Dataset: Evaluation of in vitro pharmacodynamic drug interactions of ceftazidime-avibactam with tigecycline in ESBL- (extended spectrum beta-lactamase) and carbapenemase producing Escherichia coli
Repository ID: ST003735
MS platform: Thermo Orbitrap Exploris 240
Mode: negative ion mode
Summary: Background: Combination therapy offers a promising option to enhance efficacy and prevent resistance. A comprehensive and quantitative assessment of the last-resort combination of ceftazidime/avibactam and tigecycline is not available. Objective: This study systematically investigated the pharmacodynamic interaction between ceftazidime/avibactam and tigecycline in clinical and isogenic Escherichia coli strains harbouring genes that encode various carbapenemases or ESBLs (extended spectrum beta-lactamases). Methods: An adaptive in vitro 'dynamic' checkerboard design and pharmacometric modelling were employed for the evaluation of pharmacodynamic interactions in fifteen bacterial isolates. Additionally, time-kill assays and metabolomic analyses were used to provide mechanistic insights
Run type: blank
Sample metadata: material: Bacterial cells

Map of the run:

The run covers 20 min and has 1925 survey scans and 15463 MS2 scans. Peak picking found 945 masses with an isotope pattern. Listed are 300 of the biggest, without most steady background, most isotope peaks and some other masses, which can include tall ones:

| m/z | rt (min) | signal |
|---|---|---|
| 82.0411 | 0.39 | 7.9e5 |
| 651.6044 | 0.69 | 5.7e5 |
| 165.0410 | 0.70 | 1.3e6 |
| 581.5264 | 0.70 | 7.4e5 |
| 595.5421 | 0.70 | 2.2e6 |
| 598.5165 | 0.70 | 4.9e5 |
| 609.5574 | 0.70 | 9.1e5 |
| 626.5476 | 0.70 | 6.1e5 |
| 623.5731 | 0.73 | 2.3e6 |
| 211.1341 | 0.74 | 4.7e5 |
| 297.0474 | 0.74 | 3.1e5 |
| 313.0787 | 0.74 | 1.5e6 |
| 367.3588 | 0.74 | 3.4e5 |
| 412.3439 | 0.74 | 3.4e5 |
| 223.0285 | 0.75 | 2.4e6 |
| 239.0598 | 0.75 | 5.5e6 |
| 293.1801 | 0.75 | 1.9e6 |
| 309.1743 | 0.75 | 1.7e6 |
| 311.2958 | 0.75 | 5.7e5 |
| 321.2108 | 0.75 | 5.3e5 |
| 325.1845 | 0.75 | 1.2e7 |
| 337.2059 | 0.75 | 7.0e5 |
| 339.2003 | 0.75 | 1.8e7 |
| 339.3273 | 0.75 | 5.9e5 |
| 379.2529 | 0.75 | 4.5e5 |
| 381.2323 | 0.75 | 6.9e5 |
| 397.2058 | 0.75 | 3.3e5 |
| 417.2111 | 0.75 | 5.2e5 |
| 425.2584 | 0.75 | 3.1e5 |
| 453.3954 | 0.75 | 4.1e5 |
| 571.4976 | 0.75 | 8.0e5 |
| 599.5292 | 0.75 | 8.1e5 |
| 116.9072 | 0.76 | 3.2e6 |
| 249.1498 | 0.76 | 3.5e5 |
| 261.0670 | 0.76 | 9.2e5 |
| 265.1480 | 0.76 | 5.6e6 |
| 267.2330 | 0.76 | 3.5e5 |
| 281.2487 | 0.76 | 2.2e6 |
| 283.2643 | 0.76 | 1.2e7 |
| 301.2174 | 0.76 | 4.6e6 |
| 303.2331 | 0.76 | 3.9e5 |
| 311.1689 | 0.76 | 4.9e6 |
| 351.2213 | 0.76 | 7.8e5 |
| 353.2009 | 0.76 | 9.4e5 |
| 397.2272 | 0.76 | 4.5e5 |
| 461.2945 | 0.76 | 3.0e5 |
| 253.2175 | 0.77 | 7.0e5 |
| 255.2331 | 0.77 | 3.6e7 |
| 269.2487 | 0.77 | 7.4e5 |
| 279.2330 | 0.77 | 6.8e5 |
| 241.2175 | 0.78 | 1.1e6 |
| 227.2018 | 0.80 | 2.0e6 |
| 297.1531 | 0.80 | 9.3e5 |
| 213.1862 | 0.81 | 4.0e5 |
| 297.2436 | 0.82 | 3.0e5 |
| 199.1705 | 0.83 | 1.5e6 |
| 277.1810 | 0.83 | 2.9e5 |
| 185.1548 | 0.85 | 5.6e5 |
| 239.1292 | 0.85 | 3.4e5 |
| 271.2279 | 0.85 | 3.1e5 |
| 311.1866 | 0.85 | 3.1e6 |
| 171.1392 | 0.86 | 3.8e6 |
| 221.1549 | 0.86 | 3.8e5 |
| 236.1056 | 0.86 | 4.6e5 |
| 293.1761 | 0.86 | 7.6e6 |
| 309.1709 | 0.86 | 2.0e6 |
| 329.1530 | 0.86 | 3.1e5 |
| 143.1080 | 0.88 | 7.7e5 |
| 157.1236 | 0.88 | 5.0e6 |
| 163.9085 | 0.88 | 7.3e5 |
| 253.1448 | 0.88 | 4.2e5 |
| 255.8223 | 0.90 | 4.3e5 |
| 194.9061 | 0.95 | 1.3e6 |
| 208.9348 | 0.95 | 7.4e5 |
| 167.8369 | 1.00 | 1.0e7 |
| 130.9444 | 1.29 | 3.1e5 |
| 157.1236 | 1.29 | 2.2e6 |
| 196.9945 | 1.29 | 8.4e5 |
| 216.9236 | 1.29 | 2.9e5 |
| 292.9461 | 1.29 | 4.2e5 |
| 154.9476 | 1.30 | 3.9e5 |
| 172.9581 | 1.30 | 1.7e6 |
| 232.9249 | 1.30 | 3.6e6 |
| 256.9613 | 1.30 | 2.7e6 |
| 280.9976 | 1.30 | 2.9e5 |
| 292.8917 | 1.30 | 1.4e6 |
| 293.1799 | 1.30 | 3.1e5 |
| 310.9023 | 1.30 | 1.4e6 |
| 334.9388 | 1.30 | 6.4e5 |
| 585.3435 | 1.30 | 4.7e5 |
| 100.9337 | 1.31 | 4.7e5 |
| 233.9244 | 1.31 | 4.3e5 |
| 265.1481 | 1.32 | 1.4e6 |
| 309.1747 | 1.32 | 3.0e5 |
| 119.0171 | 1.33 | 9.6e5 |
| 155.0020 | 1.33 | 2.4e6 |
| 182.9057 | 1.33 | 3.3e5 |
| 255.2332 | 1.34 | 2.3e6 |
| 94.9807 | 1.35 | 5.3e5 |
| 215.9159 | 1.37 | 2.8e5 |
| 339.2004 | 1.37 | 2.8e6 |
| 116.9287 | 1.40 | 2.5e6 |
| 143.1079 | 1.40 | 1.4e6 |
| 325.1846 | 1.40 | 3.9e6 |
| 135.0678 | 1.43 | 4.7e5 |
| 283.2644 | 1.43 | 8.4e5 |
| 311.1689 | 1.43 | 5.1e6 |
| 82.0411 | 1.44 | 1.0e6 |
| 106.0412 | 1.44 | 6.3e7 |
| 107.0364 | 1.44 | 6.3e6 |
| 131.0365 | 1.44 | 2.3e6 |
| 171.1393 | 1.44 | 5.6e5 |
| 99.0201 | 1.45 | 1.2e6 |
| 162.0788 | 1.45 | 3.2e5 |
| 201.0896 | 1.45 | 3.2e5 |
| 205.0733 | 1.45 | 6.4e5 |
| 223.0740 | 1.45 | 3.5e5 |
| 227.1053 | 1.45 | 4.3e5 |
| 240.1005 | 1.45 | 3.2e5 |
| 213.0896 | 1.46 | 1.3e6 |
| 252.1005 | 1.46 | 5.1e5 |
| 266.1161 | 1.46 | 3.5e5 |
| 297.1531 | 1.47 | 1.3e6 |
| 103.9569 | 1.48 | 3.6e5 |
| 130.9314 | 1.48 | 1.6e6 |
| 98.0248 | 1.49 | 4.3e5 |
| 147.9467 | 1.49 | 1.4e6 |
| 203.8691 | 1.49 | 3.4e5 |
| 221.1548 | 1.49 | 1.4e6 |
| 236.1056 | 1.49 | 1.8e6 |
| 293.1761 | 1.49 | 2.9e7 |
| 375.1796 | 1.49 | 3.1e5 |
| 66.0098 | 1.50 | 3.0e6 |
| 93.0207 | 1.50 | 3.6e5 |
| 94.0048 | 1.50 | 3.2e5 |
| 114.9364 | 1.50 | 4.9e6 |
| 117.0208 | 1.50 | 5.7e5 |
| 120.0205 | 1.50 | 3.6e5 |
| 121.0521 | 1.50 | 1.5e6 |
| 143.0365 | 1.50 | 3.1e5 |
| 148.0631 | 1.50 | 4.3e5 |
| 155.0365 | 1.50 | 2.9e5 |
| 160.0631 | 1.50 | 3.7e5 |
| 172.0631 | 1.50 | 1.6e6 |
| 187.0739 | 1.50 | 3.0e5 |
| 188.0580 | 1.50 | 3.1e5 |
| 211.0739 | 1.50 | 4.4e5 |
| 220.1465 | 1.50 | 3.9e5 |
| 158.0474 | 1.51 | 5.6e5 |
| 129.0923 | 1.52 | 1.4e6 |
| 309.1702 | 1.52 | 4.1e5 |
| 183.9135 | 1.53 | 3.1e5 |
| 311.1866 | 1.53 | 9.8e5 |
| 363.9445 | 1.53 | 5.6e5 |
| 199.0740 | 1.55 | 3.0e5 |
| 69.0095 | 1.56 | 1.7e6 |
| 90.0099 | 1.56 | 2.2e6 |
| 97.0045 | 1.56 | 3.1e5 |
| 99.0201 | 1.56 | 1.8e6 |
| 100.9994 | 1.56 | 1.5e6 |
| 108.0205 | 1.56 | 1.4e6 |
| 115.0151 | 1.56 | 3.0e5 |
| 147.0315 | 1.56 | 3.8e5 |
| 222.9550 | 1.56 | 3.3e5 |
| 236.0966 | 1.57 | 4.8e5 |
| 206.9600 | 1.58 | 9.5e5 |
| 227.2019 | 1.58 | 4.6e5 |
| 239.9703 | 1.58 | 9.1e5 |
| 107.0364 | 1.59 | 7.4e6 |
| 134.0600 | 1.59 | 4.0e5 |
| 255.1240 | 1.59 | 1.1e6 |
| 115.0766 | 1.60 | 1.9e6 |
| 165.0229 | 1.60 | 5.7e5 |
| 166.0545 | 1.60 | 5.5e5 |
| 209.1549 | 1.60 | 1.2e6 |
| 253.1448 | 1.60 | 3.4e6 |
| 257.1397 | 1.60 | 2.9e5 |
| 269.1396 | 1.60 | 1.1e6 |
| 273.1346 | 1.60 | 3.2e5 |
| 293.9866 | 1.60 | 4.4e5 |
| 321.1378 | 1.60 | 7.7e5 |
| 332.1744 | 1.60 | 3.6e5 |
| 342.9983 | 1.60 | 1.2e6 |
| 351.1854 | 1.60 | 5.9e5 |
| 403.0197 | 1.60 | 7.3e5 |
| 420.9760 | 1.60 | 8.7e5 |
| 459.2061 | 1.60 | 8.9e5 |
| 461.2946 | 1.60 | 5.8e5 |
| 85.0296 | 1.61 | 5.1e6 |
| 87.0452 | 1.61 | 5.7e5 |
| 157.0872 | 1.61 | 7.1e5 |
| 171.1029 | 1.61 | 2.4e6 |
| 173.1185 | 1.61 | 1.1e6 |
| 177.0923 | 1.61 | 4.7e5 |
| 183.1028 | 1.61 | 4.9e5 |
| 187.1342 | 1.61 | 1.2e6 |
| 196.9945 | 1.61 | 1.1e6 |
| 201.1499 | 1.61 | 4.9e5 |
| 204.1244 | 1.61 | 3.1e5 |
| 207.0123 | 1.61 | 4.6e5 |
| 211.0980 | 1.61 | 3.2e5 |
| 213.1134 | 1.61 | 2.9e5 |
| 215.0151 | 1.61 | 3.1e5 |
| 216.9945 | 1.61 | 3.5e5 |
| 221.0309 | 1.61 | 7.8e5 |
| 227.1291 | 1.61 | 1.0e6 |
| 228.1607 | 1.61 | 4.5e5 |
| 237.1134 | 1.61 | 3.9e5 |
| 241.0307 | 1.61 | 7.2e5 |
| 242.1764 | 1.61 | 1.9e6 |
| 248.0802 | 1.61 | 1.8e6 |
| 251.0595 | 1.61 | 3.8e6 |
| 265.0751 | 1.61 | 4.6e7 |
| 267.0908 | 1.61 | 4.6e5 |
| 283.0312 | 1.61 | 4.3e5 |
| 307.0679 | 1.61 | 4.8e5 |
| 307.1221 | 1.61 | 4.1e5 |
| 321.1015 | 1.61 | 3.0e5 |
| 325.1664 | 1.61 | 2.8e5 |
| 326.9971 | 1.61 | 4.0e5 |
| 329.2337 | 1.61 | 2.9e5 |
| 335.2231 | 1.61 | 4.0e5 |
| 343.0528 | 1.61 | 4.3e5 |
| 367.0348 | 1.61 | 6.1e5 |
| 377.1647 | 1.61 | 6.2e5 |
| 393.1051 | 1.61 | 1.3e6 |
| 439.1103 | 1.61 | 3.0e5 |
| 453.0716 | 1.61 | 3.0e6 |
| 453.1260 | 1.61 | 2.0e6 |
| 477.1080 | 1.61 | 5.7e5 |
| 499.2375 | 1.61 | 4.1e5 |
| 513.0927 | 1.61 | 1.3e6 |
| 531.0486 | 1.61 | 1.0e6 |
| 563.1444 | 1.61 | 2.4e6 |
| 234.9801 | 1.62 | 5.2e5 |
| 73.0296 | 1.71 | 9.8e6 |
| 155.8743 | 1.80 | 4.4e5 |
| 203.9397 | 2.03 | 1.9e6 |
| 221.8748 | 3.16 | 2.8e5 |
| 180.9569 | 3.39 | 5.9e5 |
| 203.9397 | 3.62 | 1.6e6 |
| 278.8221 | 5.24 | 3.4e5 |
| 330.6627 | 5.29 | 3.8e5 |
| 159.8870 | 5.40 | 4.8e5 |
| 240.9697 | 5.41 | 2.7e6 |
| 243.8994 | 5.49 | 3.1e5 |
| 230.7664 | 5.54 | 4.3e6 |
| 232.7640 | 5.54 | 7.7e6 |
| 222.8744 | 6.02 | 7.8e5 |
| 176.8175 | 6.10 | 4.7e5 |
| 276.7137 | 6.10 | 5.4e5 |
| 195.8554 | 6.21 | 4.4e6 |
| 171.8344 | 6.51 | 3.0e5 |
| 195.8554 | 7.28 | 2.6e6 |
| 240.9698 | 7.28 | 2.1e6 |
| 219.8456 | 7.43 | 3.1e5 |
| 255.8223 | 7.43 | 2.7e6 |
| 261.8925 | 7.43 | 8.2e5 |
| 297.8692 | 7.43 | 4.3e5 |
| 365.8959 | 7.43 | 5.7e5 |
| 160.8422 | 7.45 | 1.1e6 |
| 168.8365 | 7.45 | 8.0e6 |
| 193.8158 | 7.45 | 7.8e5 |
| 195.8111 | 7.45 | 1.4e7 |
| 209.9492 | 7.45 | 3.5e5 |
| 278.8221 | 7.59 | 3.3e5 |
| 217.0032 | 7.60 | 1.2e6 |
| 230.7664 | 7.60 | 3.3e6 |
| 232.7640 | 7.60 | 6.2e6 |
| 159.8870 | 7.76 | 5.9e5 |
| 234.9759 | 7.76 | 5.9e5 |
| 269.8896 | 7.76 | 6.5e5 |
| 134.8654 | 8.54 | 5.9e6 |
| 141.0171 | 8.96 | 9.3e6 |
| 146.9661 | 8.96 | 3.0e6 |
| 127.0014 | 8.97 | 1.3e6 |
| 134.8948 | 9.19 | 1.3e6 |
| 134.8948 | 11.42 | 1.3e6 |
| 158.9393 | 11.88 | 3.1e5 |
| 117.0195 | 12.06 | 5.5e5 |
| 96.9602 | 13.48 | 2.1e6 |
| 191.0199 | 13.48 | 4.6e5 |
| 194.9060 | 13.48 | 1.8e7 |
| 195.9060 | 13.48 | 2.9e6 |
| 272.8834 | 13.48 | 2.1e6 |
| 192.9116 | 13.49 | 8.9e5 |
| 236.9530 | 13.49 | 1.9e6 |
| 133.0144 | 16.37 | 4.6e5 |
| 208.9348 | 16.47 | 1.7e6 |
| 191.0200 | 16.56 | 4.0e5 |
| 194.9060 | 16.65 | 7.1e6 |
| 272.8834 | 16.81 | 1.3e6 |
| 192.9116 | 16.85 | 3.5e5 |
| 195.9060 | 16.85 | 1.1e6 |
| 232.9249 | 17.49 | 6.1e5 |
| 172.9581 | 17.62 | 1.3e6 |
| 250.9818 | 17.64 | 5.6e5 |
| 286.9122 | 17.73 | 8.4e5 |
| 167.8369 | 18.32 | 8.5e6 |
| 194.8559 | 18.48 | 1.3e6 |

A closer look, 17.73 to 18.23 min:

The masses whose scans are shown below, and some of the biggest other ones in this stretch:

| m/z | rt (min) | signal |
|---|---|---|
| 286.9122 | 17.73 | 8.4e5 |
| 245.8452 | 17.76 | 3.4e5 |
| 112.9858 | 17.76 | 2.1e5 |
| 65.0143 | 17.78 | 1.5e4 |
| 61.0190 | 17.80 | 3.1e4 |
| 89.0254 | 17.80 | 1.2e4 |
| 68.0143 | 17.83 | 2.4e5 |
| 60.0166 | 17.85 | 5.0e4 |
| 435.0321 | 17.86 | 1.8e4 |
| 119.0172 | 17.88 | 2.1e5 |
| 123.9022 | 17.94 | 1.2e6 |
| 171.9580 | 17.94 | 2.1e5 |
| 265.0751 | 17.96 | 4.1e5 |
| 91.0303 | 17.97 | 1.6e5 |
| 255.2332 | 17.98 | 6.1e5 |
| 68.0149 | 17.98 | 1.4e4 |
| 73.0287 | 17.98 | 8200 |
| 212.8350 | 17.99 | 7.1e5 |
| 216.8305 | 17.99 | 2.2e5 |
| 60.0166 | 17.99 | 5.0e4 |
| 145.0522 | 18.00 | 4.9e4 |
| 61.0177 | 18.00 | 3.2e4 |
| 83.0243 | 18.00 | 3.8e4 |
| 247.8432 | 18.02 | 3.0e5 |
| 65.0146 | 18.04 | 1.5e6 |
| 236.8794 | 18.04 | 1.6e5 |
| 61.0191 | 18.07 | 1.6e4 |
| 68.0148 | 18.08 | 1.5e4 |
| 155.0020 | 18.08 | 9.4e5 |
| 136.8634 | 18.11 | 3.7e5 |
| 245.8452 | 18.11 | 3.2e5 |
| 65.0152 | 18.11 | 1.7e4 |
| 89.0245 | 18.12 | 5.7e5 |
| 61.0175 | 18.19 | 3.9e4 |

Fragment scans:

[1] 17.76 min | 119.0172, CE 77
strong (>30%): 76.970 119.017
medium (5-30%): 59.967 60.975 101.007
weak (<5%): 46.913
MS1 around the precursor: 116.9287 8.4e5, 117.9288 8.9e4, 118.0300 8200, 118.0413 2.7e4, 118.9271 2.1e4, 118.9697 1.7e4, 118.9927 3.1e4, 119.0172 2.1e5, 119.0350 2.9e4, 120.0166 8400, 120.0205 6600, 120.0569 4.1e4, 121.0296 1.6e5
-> Best ion formula, uncertain: C4H7O2S-. Confidence 0.51.
Assigned peaks:
60.975: CHOS- (C3H6O lost)
76.970: CHO2S- (C3H6 lost)
101.007: C4H5OS- (H2O lost)
119.017: precursor

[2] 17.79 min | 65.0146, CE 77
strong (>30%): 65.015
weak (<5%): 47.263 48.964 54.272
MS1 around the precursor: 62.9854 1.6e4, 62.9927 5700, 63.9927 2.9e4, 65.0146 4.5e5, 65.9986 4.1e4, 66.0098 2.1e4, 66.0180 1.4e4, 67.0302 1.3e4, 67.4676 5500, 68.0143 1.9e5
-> Ion formula C3HN2-; adduct and structure open. This scan alone may not settle the call.

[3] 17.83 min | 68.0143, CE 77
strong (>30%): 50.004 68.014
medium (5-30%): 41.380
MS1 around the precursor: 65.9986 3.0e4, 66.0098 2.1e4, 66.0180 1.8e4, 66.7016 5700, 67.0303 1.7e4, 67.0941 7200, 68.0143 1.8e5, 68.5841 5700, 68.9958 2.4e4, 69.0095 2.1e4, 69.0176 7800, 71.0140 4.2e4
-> Ion C3H2NO-, likely [M-H]- of C3H3NO; structure open. This scan alone may not settle the call. Confidence 0.84.
Assigned peaks:
50.004: C3N- (H2O lost)
68.014: precursor

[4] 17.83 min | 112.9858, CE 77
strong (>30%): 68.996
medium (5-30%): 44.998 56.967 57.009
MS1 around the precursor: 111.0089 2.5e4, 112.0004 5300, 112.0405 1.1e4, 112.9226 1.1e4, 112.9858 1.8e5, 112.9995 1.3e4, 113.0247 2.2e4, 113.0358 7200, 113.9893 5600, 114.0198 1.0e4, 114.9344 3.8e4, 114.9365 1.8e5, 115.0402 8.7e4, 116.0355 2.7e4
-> Ion C2F3O2-, likely [M-H]- of C2HF3O2; structure open. This scan alone may not settle the call. Confidence 0.90.
Assigned peaks:
68.996: CF3- (CO2 lost)
Possible structures for C2HF3O2 [M-H]- (probability):
27% Trifluoroacetic acid, O=C(O)C(F)(F)F
4% 2,2-difluoro-2-hydroxyacetyl fluoride, O=C(F)C(O)(F)F
69% other

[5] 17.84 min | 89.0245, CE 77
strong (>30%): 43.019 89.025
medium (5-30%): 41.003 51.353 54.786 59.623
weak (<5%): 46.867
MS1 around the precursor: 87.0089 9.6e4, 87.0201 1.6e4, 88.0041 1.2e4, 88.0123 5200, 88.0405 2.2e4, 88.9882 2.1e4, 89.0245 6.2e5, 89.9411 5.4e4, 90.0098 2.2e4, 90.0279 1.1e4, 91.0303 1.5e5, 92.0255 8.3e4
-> Ion formula C3H5O3-; adduct and structure open. Confidence 1.00.
Assigned peaks:
41.003: C2HO- (CH4O2 lost)
43.019: C2H3O- (CH2O2 lost)
89.025: precursor

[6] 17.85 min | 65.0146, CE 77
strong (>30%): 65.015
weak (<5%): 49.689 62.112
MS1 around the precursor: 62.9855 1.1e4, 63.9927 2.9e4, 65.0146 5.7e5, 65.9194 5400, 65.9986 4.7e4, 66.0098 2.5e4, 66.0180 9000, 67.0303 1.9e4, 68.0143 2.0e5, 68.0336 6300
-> Best ion formula, uncertain: C3HN2-. This scan alone may not settle the call.

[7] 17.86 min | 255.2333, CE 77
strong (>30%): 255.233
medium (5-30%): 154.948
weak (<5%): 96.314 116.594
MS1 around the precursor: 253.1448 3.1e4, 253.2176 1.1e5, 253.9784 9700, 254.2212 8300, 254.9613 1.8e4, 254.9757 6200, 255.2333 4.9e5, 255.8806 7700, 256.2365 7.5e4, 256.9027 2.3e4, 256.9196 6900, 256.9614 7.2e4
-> Ion formula C16H31O2-; adduct and structure open. This scan alone may not settle the call.

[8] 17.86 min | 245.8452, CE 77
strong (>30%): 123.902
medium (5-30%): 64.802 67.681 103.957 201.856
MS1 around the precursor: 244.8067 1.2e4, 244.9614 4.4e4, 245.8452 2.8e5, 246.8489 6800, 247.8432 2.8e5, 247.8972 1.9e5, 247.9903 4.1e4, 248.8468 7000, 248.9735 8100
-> Reads as inorganic or metal-containing ion. Confidence 0.80.

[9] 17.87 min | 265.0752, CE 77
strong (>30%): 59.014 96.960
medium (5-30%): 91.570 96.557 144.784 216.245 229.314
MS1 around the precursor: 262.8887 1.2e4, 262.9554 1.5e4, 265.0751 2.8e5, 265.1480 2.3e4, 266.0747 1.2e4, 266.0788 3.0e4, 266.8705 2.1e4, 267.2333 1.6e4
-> Best ion formula, uncertain: C10H17O6S-. Confidence 0.79.
Assigned peaks:
59.014: C2H3O2-
96.960: HO4S-

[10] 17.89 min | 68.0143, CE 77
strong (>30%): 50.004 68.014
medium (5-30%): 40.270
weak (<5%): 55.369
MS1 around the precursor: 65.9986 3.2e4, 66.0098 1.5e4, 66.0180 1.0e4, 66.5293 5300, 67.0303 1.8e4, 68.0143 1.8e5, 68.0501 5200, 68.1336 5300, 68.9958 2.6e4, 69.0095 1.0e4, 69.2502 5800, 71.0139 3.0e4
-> Ion C3H2NO-, likely [M-H]- of C3H3NO; structure open. This scan alone may not settle the call. Confidence 0.83.
Assigned peaks:
50.004: C3N- (H2O lost)
68.014: precursor

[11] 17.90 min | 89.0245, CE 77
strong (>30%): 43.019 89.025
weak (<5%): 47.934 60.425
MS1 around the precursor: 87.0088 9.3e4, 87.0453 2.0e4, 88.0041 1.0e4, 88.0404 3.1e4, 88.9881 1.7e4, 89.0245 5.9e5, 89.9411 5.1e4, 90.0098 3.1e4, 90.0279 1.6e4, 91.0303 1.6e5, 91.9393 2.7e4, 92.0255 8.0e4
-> Ion formula C3H5O3-; adduct and structure open. Confidence 1.00.
Assigned peaks:
43.019: C2H3O- (CH2O2 lost)
89.025: precursor

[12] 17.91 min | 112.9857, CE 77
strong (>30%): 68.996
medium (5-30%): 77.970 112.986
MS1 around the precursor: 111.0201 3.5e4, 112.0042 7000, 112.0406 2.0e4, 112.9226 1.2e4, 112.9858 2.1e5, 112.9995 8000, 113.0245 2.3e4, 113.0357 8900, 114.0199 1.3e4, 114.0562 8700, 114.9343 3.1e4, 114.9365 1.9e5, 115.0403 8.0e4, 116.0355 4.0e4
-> Ion C2F3O2-, likely [M-H]- of C2HF3O2; structure open. This scan alone may not settle the call. Confidence 0.92.
Assigned peaks:
68.996: CF3- (CO2 lost)
112.986: precursor
Possible structures for C2HF3O2 [M-H]- (probability):
47% Trifluoroacetic acid, O=C(O)C(F)(F)F
9% 2,2-difluoro-2-hydroxyacetyl fluoride, O=C(F)C(O)(F)F
4% 3,3,4-trifluorodioxetane, FC1OOC1(F)F
40% other

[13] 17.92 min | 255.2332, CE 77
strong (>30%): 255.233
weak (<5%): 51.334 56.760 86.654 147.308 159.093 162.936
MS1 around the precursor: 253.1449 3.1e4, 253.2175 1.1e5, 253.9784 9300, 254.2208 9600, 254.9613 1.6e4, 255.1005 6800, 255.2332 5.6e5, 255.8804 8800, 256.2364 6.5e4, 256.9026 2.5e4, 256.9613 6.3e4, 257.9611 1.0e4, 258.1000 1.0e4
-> Ion formula C16H31O2-; adduct and structure open. This scan alone may not settle the call.

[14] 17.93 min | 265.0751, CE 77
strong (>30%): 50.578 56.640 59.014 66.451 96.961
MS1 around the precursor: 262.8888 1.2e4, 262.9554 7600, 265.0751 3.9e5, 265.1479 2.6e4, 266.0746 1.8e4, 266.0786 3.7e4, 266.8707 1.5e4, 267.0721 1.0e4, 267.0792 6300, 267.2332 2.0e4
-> Ion C10H17O6S-, likely [M-H]- of C10H18O6S; structure open. This scan alone may not settle the call. Confidence 0.73.
Assigned peaks:
59.014: C2H3O2-
96.961: HO4S-

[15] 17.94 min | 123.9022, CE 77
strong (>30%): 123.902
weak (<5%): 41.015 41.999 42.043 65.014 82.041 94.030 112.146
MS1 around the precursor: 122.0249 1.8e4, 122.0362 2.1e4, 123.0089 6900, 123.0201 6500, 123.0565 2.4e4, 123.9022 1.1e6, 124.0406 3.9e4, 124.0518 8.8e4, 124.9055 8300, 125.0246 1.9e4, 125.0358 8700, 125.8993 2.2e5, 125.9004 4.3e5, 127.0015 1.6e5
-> No confident formula. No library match.

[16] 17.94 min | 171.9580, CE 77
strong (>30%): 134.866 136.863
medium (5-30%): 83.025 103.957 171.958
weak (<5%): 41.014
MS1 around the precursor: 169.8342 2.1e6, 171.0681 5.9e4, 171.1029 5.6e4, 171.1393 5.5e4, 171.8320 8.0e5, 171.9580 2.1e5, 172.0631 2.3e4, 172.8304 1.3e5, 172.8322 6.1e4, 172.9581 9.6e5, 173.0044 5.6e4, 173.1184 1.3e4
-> Reads as inorganic or metal-containing ion. Confidence 0.80. The spectrum may be mixed.

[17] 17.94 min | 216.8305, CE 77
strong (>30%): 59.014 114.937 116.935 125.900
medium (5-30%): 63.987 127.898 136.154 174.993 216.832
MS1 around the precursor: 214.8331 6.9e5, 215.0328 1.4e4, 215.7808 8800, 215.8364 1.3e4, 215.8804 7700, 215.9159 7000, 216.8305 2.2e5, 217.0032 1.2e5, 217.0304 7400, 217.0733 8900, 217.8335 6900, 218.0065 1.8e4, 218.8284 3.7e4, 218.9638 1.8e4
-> Reads as inorganic or metal-containing ion. Confidence 0.80.

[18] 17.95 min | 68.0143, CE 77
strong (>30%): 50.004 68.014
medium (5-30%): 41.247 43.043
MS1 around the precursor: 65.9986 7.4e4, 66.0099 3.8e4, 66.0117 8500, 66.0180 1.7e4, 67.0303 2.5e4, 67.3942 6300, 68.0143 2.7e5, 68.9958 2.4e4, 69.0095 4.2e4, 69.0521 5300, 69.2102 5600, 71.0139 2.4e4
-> Ion C3H2NO-, likely [M-H]- of C3H3NO; structure open. This scan alone may not settle the call. Confidence 0.85.
Assigned peaks:
50.004: C3N- (H2O lost)
68.014: precursor

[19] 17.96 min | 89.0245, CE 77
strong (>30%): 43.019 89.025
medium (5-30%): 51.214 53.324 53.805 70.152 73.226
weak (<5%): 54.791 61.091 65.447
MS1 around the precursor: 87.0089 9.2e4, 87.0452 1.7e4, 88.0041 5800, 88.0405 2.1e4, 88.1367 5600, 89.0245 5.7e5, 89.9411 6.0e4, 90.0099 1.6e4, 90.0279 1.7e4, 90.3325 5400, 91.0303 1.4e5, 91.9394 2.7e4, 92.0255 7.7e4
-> Ion formula C3H5O3-; adduct and structure open. This scan alone may not settle the call. Confidence 0.98.
Assigned peaks:
43.019: C2H3O- (CH2O2 lost)
89.025: precursor

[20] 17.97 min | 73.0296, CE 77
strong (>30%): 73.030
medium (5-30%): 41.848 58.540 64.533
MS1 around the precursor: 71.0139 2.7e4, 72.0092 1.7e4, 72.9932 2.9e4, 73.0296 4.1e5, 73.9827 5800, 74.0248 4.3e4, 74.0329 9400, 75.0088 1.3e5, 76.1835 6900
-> Best ion formula, uncertain: C3H5O2-. This scan alone may not settle the call.

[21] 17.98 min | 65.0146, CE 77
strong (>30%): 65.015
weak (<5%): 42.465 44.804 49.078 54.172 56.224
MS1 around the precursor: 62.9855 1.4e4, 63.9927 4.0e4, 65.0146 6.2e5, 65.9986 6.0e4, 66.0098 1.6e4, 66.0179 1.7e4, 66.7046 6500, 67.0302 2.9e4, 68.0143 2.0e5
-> Ion formula C3HN2-; adduct and structure open. This scan alone may not settle the call.

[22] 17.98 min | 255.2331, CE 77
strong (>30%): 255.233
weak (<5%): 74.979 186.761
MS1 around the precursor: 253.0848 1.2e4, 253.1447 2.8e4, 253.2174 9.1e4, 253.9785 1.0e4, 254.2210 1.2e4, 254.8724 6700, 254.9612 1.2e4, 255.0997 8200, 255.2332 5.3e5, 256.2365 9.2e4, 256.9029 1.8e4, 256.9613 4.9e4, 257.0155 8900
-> Ion formula C16H31O2-; adduct and structure open. This scan alone may not settle the call.

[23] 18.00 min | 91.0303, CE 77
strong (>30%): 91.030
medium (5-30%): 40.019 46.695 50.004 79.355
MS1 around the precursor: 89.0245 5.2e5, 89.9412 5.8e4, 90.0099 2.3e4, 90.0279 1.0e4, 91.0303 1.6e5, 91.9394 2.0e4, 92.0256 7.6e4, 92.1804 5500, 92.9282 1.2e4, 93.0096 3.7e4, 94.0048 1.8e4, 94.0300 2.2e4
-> Ion formula C5H3N2-; adduct and structure open. This scan alone may not settle the call.

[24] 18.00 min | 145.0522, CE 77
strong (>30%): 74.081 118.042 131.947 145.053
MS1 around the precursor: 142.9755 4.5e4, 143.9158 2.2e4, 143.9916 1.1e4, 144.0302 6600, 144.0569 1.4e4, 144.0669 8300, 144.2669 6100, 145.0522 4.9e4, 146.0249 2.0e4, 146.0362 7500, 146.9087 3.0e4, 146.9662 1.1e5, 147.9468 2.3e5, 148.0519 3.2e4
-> Best ion formula, uncertain: C7H5N4-. This scan alone may not settle the call. Confidence 0.60.
Assigned peaks:
118.042: C6H4N3- (HCN lost)
145.053: precursor

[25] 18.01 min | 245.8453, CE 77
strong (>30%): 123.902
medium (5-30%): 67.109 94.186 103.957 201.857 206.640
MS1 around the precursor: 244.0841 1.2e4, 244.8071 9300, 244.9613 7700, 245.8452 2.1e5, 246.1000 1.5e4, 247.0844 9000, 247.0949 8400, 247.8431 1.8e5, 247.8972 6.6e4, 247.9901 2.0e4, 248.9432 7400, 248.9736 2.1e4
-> Reads as inorganic or metal-containing ion. Confidence 0.80.

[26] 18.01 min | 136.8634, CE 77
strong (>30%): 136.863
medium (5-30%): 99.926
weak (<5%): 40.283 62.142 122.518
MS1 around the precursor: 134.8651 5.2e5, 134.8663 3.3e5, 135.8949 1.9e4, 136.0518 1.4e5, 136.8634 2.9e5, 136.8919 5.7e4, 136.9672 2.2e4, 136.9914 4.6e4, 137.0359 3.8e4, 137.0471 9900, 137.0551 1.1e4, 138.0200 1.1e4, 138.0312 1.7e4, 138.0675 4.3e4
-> Reads as inorganic or metal-containing ion. This scan alone may not settle the call. Confidence 0.78.

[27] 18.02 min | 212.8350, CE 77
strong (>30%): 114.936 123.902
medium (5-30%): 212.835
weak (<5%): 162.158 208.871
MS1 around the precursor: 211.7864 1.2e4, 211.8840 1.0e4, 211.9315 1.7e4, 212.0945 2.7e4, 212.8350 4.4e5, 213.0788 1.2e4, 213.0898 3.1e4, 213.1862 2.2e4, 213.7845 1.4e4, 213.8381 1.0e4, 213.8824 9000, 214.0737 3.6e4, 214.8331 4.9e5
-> Reads as inorganic or metal-containing ion. Confidence 0.65.

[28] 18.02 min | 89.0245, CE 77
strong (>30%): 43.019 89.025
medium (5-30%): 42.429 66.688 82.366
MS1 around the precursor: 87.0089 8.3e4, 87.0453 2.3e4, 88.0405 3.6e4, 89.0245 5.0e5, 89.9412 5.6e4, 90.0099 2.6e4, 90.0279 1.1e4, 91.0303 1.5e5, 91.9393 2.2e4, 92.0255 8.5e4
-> Ion formula C3H5O3-; adduct and structure open. This scan alone may not settle the call. Confidence 0.98.
Assigned peaks:
43.019: C2H3O- (CH2O2 lost)
89.025: precursor

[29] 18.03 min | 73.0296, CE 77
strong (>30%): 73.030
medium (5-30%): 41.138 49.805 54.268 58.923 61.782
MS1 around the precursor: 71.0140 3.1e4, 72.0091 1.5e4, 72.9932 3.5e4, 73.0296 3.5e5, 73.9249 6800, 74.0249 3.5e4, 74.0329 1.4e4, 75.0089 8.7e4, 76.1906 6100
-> Ion formula C3H5O2-; adduct and structure open. This scan alone may not settle the call.

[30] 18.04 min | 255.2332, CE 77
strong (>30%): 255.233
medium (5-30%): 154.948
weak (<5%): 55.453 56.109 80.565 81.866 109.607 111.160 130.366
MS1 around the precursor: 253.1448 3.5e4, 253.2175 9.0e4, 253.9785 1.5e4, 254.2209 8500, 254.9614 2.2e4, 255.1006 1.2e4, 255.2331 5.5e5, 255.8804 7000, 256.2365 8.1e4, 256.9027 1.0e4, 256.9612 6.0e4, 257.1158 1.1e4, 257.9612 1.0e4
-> Ion formula C16H31O2-; adduct and structure open. This scan alone may not settle the call.

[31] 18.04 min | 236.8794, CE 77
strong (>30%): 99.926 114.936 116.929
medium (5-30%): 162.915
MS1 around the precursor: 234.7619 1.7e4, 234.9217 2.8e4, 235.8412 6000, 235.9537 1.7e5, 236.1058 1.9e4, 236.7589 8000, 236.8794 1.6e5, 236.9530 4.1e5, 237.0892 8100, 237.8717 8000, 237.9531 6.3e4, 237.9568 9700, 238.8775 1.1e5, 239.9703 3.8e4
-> Reads as inorganic or metal-containing ion. Confidence 0.80. The spectrum may be mixed.

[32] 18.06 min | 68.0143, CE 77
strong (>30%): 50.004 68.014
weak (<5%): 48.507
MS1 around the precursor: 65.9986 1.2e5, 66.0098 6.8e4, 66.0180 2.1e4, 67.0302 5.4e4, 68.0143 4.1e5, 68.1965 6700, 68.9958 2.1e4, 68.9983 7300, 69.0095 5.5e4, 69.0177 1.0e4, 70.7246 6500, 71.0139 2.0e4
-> Ion C3H2NO-, likely [M-H]- of C3H3NO; structure open. This scan alone may not settle the call. Confidence 0.86.
Assigned peaks:
50.004: C3N- (H2O lost)
68.014: precursor

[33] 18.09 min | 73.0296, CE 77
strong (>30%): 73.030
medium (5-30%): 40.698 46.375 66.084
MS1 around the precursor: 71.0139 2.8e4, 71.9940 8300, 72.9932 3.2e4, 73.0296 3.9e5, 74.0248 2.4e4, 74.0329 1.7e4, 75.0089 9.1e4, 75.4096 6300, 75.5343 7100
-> Ion formula C3H5O2-; adduct and structure open. This scan alone may not settle the call.

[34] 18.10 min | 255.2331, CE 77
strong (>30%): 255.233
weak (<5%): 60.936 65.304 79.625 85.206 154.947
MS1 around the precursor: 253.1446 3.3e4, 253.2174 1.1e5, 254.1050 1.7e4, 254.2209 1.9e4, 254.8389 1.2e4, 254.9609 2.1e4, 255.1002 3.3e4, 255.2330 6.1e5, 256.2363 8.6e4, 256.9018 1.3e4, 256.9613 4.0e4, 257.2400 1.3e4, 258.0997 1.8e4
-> Ion formula C16H31O2-; adduct and structure open. This scan alone may not settle the call.

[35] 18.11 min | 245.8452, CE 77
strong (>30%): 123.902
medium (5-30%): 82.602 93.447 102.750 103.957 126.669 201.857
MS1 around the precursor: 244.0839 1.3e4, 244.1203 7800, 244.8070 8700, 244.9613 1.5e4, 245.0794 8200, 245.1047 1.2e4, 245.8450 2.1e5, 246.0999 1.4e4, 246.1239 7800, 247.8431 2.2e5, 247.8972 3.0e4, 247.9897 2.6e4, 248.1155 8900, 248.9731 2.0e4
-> Reads as inorganic or metal-containing ion. Confidence 0.80.

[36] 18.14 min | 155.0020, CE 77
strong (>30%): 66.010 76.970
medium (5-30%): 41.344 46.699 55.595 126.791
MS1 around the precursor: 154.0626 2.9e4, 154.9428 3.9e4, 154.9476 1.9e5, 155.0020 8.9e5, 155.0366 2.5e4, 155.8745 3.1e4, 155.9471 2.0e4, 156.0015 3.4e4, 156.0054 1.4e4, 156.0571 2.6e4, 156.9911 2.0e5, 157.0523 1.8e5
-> Ion formula C3H7O5S-; adduct and structure open. This scan alone may not settle the call.

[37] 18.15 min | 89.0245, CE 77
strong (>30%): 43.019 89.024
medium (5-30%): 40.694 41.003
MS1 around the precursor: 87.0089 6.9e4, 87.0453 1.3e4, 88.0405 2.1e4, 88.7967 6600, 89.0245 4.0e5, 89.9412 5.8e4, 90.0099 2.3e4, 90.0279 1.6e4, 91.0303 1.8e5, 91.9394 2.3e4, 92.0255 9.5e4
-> Ion formula C3H5O3-; adduct and structure open. Confidence 1.00.
Assigned peaks:
41.003: C2HO- (CH4O2 lost)
43.019: C2H3O- (CH2O2 lost)
89.024: precursor

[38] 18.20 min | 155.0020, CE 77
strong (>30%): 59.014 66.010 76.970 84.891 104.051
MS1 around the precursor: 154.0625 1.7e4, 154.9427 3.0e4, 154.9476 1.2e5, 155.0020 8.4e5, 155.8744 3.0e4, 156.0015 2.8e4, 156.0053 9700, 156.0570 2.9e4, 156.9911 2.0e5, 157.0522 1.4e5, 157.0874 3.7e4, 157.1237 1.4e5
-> Ion formula C3H7O5S-; adduct and structure open. This scan alone may not settle the call.

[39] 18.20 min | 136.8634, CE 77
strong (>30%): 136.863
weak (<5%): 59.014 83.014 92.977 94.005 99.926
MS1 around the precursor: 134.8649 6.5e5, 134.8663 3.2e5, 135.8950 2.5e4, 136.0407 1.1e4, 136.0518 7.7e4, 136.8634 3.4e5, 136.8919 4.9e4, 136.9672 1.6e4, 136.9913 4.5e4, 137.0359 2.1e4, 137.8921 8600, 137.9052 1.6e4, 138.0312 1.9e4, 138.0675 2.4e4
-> Reads as inorganic or metal-containing ion. This scan alone may not settle the call. Confidence 0.78.

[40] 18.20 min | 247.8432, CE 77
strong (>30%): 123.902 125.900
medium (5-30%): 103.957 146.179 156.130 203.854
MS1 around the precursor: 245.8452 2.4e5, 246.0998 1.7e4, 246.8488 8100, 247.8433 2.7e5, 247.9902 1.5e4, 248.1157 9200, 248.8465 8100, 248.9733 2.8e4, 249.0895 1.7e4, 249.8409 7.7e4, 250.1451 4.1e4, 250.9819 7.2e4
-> Reads as inorganic or metal-containing ion. Confidence 0.80.

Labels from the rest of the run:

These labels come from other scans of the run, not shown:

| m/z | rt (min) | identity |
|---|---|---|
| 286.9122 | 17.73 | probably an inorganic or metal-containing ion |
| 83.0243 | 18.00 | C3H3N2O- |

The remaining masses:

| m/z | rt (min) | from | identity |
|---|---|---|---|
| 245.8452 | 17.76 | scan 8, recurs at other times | probably an inorganic or metal-containing ion (perhaps background, or a peak's tail) |
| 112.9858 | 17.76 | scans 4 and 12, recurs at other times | probably C2HF3O2 [M-H]- (perhaps background, or a peak's tail) |
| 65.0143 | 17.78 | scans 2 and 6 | probably C3HN2- |
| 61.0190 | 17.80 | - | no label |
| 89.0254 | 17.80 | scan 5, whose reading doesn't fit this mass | no label |
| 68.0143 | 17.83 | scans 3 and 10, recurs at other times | probably C3H3NO [M-H]- (perhaps background, or a peak's tail) |
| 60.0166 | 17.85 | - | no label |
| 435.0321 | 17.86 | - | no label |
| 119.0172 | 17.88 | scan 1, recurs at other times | tentatively C4H7O2S- (perhaps background, or a peak's tail) |
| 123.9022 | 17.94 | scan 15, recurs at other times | no label (perhaps background, or a peak's tail) |
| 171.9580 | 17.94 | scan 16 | probably an inorganic or metal-containing ion |
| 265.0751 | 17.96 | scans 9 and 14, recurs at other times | probably C10H18O6S [M-H]- (perhaps background, or a peak's tail) |
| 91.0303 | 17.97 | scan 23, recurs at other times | probably C5H3N2- (perhaps background, or a peak's tail) |
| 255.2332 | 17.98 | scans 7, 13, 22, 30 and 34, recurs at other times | probably C16H31O2- (perhaps background, or a peak's tail) |
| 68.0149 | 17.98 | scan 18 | probably C3H3NO [M-H]- |
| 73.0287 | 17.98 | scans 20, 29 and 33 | tentatively C3H5O2- |
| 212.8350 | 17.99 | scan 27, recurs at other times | probably an inorganic or metal-containing ion (perhaps background, or a peak's tail) |
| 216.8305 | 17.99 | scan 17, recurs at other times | probably an inorganic or metal-containing ion (perhaps background, or a peak's tail) |
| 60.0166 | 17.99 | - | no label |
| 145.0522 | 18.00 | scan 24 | tentatively C7H5N4- |
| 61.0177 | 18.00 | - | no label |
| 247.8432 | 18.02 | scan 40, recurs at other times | probably an inorganic or metal-containing ion (perhaps background, or a peak's tail) |
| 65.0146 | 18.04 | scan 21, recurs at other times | probably C3HN2- (perhaps background, or a peak's tail) |
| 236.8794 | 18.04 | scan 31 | probably an inorganic or metal-containing ion |
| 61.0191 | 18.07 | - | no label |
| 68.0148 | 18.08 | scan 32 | probably C3H3NO [M-H]- |
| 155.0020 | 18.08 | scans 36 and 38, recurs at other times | probably C3H7O5S- (perhaps background, or a peak's tail) |
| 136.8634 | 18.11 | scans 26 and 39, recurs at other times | probably an inorganic or metal-containing ion (perhaps background, or a peak's tail) |
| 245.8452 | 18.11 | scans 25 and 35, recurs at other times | probably an inorganic or metal-containing ion (perhaps background, or a peak's tail) |
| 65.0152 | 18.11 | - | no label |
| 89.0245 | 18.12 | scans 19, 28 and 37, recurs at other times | probably C3H5O3- (perhaps background, or a peak's tail) |
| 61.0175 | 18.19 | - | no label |